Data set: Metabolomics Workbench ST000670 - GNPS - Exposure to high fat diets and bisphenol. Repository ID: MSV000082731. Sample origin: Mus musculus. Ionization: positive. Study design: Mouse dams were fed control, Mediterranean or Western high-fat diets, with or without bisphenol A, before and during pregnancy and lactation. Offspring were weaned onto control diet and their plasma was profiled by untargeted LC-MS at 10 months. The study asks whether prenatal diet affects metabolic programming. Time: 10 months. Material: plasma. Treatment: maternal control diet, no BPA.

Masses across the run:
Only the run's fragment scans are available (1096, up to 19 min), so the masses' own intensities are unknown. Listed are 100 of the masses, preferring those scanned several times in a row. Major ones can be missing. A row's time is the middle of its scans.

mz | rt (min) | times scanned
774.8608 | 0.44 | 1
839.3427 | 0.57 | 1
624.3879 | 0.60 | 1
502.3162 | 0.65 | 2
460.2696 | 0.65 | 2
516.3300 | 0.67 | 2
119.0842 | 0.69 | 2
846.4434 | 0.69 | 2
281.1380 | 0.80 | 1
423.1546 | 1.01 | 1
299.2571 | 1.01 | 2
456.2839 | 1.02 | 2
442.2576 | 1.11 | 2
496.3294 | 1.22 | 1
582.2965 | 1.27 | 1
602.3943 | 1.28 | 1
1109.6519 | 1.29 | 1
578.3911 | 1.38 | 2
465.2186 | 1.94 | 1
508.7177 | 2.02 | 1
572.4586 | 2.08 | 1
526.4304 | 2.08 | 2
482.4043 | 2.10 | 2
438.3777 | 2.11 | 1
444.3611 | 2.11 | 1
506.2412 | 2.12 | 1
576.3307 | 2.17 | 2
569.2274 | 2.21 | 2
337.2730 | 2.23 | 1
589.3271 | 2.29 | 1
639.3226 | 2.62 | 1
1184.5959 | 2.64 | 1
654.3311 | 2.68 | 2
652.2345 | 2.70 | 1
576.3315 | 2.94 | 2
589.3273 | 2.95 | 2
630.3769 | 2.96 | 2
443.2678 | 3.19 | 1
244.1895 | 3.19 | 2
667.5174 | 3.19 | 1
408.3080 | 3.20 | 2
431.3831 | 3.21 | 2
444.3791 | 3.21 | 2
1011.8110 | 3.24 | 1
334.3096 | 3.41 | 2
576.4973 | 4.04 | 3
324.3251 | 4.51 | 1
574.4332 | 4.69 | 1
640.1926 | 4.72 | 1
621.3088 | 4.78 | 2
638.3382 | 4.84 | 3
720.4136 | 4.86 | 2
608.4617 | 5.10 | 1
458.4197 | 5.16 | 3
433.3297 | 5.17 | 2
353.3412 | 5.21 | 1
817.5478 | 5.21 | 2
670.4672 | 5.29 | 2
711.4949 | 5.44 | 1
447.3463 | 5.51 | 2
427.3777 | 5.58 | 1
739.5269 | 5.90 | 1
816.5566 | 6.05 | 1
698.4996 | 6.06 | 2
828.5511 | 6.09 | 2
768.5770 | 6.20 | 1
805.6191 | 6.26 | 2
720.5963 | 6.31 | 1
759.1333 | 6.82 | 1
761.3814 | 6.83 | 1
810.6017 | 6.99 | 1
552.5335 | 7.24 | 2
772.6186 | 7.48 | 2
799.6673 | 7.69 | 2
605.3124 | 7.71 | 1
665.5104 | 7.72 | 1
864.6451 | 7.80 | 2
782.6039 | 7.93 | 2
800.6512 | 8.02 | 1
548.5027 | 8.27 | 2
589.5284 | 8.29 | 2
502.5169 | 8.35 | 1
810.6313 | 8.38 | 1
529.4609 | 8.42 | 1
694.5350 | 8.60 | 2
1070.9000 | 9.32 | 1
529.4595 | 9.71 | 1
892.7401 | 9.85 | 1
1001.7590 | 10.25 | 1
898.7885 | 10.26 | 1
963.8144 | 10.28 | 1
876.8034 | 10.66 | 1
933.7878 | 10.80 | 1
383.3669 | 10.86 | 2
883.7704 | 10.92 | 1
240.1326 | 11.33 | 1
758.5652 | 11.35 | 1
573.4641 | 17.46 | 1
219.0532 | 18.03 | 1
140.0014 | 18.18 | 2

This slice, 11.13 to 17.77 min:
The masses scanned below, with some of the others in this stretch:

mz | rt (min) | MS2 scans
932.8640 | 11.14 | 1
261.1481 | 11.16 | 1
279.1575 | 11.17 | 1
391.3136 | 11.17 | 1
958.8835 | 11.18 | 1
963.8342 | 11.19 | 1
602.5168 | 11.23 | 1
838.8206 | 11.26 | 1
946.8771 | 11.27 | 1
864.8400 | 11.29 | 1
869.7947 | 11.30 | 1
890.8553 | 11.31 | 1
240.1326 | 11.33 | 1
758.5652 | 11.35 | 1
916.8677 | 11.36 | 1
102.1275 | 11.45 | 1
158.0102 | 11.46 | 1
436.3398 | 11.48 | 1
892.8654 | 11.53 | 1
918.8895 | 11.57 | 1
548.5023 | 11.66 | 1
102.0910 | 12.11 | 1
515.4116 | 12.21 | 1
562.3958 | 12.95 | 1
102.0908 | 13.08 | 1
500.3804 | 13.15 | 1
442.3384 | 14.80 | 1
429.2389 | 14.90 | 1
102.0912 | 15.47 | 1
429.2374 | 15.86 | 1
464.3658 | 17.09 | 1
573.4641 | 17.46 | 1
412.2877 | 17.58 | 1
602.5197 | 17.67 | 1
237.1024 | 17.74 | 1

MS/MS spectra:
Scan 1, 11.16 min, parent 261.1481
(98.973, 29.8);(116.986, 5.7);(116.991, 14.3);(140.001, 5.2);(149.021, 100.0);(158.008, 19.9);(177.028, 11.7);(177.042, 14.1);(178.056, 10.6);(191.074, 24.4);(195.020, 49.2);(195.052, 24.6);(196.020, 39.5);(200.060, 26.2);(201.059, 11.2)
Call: The ion is C16H21O3+. Another ion of the same compound would help confirm this. Much of the strong signal is not assigned to this ion.

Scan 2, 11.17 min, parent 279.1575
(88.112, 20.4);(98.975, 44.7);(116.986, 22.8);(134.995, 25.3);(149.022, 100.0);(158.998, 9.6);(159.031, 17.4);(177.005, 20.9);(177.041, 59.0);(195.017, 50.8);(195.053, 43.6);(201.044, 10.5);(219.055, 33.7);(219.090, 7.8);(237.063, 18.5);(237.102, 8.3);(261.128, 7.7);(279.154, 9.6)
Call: Ion C16H23O4+, likely [M+H]+ of C16H22O4; structure open. Much of the strong signal is not assigned to this ion.

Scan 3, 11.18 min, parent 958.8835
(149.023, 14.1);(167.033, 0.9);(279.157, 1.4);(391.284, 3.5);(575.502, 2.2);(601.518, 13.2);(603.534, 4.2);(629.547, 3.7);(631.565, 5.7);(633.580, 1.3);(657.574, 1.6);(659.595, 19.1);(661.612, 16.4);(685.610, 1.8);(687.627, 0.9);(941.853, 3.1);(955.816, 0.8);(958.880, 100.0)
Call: Lipid: TG 58:3 (C61H112O6, [M+NH4]+). Sum composition; the individual chains are not resolved.
Peak assignments:
- 958.880 precursor
- 941.853 C61H113O6+
- 687.627 C45H83O4+
- 685.610 C45H81O4+
- 661.612 C43H81O4+
- 659.595 C43H79O4+
- 633.580 C41H77O4+
- 631.565 C41H75O4+
- 629.547 C41H73O4+
- 603.534 C39H71O4+
- 601.518 C39H69O4+
- 575.502 C37H67O4+
- 391.284 C24H39O4+
- 279.157 C16H23O4+
- 167.033 C8H7O4+
- 149.023 C8H5O3+

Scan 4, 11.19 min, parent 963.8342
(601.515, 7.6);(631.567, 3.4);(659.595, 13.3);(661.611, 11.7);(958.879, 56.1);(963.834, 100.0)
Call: Appears at about the same time as scan 3, and together they fit one molecule, C61H112O6, as [M+NH4]+ there and [M+Na]+ here. The ion is then C61H112NaO6+.

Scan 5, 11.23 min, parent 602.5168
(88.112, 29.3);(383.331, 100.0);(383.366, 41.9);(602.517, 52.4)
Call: By mass alone: 88.112 C5H14N+. Ranked ion formulas (unconfirmed): C38H68NO4+, score 0.36.

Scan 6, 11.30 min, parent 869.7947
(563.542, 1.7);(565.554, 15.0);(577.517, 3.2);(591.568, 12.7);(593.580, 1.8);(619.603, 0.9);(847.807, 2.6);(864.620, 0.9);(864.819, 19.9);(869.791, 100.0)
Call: Tentative composition C55H106NaO5+. Another ion of the same compound would help confirm this.
Peak assignments:
- 869.791 precursor
- 565.554 C37H73O3+
- 563.542 C37H71O3+

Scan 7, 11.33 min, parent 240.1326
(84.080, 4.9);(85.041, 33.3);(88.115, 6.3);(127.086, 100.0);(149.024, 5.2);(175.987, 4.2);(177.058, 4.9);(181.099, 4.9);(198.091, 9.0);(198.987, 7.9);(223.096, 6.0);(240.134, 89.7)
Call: Tentative composition C11H18N3O3+.
Peak assignments:
- 240.134 precursor
- 127.086 C6H11N2O+
- 85.041 C3H5N2O+
- 84.080 C5H10N+

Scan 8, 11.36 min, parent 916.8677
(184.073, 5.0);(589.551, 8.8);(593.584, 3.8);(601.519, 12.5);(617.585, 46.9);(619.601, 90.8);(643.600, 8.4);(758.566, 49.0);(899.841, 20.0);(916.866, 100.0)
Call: Tentative composition C59H114NO5+.
Peak assignments:
- 916.866 precursor
- 899.841 C59H111O5+
- 643.600 C43H79O3+
- 619.601 C41H79O3+
- 617.585 C41H77O3+
- 593.584 C39H77O3+
- 589.551 C39H73O3+

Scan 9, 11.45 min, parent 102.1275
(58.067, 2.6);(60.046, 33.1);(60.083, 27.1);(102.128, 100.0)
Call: Tentative composition C6H16N+.

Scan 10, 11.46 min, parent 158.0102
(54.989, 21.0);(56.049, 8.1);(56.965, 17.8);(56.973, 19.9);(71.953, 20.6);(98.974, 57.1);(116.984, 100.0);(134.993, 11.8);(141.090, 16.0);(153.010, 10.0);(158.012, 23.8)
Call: Reads as inorganic or metal-containing ion.

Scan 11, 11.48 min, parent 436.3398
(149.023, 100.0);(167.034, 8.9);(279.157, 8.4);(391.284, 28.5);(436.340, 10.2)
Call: Ion C26H46NO4+, likely [M+NH4]+ of C26H42O4; structure open. This scan alone may not settle the call.
Peak assignments:
- 436.340 precursor
- 391.284 C24H39O4+
- 279.157 C16H23O4+
- 167.034 C8H7O4+
- 149.023 C8H5O3+

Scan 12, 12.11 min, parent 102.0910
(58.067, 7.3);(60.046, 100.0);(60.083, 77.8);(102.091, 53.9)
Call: Tentative composition C5H12NO+.

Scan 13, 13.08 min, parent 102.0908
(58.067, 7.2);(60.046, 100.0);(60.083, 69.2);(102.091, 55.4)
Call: Tentative composition C5H12NO+.

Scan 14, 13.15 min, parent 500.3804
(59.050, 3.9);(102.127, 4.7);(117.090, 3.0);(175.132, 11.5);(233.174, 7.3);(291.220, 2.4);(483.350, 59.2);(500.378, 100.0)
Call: [M+NH4]+ of C24H50O9; a weak lead is PPG (8), CC(O)COC(C)COC(C)COC(C)COC(C)COC(C)COC(C)COC(C)CO or something close to it.
Possible structures for C24H50O9 [M+NH4]+ (probability):
- PPG (8), CC(O)COC(C)COC(C)COC(C)COC(C)COC(C)COC(C)COC(C)CO: 10%
- CC(O)COC(C)COC(C)COC(C)COCC(C)OCC(C)OCC(C)OCC(C)O: 7%
- OCCCOCCCOCCCOCCCOCCCOCCCOCCCOCCCO: 6%
- something else: 77%
Peak assignments:
- 500.378 precursor
- 483.350 C24H51O9+
- 233.174 C12H25O4+
- 175.132 C9H19O3+
- 117.090 C6H13O2+
- 59.050 C3H7O+

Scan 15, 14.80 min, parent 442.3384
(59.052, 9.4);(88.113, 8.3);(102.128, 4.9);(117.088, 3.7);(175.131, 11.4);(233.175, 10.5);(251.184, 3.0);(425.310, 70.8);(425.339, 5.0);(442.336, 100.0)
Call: [M+NH4]+ of C21H44O8; probably PPG (7), CC(O)COC(C)COC(C)COC(C)COC(C)COC(C)COC(C)CO or a near isomer.
Possible structures for C21H44O8 [M+NH4]+ (probability):
- PPG (7), CC(O)COC(C)COC(C)COC(C)COC(C)COC(C)COC(C)CO: 20%
- CC(O)COCC(C)OCC(C)OCC(C)OCC(C)OCC(C)OCC(C)O: 7%
- OCCCOCCCOCCCOCCCOCCCOCCCOCCCO: 6%
- something else: 67%
Peak assignments:
- 442.336 precursor
- 425.310 C21H45O8+
- 251.184 C12H27O5+
- 233.175 C12H25O4+

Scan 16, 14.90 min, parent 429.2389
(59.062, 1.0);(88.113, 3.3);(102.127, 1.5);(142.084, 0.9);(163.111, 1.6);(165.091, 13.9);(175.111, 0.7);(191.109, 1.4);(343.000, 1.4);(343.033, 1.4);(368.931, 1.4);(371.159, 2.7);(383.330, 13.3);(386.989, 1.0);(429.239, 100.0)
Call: By mass alone: 102.127 C6H16N+, 88.113 C5H14N+, 59.062 C2H7N2+.

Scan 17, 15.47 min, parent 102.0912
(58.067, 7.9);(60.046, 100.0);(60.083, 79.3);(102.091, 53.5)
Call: Tentative composition C5H12NO+.

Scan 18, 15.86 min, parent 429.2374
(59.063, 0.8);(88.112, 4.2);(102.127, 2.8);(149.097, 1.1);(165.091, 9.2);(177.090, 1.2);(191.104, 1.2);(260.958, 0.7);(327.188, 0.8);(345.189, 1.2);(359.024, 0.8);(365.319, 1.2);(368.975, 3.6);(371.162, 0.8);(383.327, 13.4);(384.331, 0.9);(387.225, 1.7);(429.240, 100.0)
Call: Losses from the precursor: C2H2O to 387.225. By mass alone: 102.127 C6H16N+, 88.112 C5H14N+.

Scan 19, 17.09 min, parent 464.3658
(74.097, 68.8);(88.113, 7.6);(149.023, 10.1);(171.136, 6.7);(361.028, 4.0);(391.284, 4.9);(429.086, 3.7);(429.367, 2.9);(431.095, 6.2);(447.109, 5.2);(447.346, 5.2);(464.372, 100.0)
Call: By mass alone: 88.113 C5H14N+, 74.097 C4H12N+.

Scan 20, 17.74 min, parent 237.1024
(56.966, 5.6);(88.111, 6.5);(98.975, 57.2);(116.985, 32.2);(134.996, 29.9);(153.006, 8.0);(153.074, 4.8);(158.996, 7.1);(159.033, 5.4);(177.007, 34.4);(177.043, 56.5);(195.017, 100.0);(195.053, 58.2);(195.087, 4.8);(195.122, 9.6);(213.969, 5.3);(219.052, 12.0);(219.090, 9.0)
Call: Reads as metal adduct ion.

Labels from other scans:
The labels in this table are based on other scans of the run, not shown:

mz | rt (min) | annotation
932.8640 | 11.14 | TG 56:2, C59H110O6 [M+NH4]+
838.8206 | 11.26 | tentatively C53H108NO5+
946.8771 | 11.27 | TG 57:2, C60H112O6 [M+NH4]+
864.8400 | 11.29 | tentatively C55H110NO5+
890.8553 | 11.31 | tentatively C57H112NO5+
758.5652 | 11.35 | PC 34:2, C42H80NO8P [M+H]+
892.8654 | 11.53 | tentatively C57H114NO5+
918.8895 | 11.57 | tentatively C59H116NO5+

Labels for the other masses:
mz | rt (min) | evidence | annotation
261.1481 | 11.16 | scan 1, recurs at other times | probably C16H21O3+ (the spectrum may be mixed) (perhaps background, or a peak's tail)
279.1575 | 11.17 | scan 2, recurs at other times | probably C16H22O4 [M+H]+ (the spectrum may be mixed) (perhaps background, or a peak's tail)
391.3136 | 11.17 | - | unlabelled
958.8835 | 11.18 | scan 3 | TG 58:3, C61H112O6 [M+NH4]+
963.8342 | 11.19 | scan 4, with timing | probably [M+Na]+ of the molecule that gives 958.8835 (TG 58:3)
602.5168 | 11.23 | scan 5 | unlabelled
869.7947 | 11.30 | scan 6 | tentatively C55H106NaO5+
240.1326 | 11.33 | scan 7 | tentatively C11H18N3O3+
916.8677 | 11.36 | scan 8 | tentatively C59H114NO5+
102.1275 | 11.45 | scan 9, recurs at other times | tentatively C6H16N+ (perhaps background, or a peak's tail)
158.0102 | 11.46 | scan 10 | probably an inorganic or metal-containing ion
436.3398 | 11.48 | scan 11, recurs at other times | probably C26H42O4 [M+NH4]+ (perhaps background, or a peak's tail)
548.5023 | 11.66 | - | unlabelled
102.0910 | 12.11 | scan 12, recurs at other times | tentatively C5H12NO+ (perhaps background, or a peak's tail)
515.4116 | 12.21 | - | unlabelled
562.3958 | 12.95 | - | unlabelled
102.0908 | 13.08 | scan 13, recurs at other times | tentatively C5H12NO+ (perhaps background, or a peak's tail)
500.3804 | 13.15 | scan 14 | tentatively PPG (8) or an isomer, C24H50O9 [M+NH4]+, usually a lab contaminant
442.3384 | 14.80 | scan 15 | likely PPG (7) or an isomer, C21H44O8 [M+NH4]+, usually a lab contaminant
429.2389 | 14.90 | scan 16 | unlabelled
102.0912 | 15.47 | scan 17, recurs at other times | tentatively C5H12NO+ (perhaps background, or a peak's tail)
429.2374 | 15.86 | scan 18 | unlabelled
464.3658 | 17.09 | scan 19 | unlabelled
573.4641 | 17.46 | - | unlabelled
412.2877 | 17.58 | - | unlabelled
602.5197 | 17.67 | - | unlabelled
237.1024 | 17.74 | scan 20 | probably a metal adduct ion

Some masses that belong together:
- At 11.18 min, 2 masses probably come from one molecule, TG 58:3 (C61H112O6): 958.8835 [M+NH4]+ and 963.8342 [M+Na]+.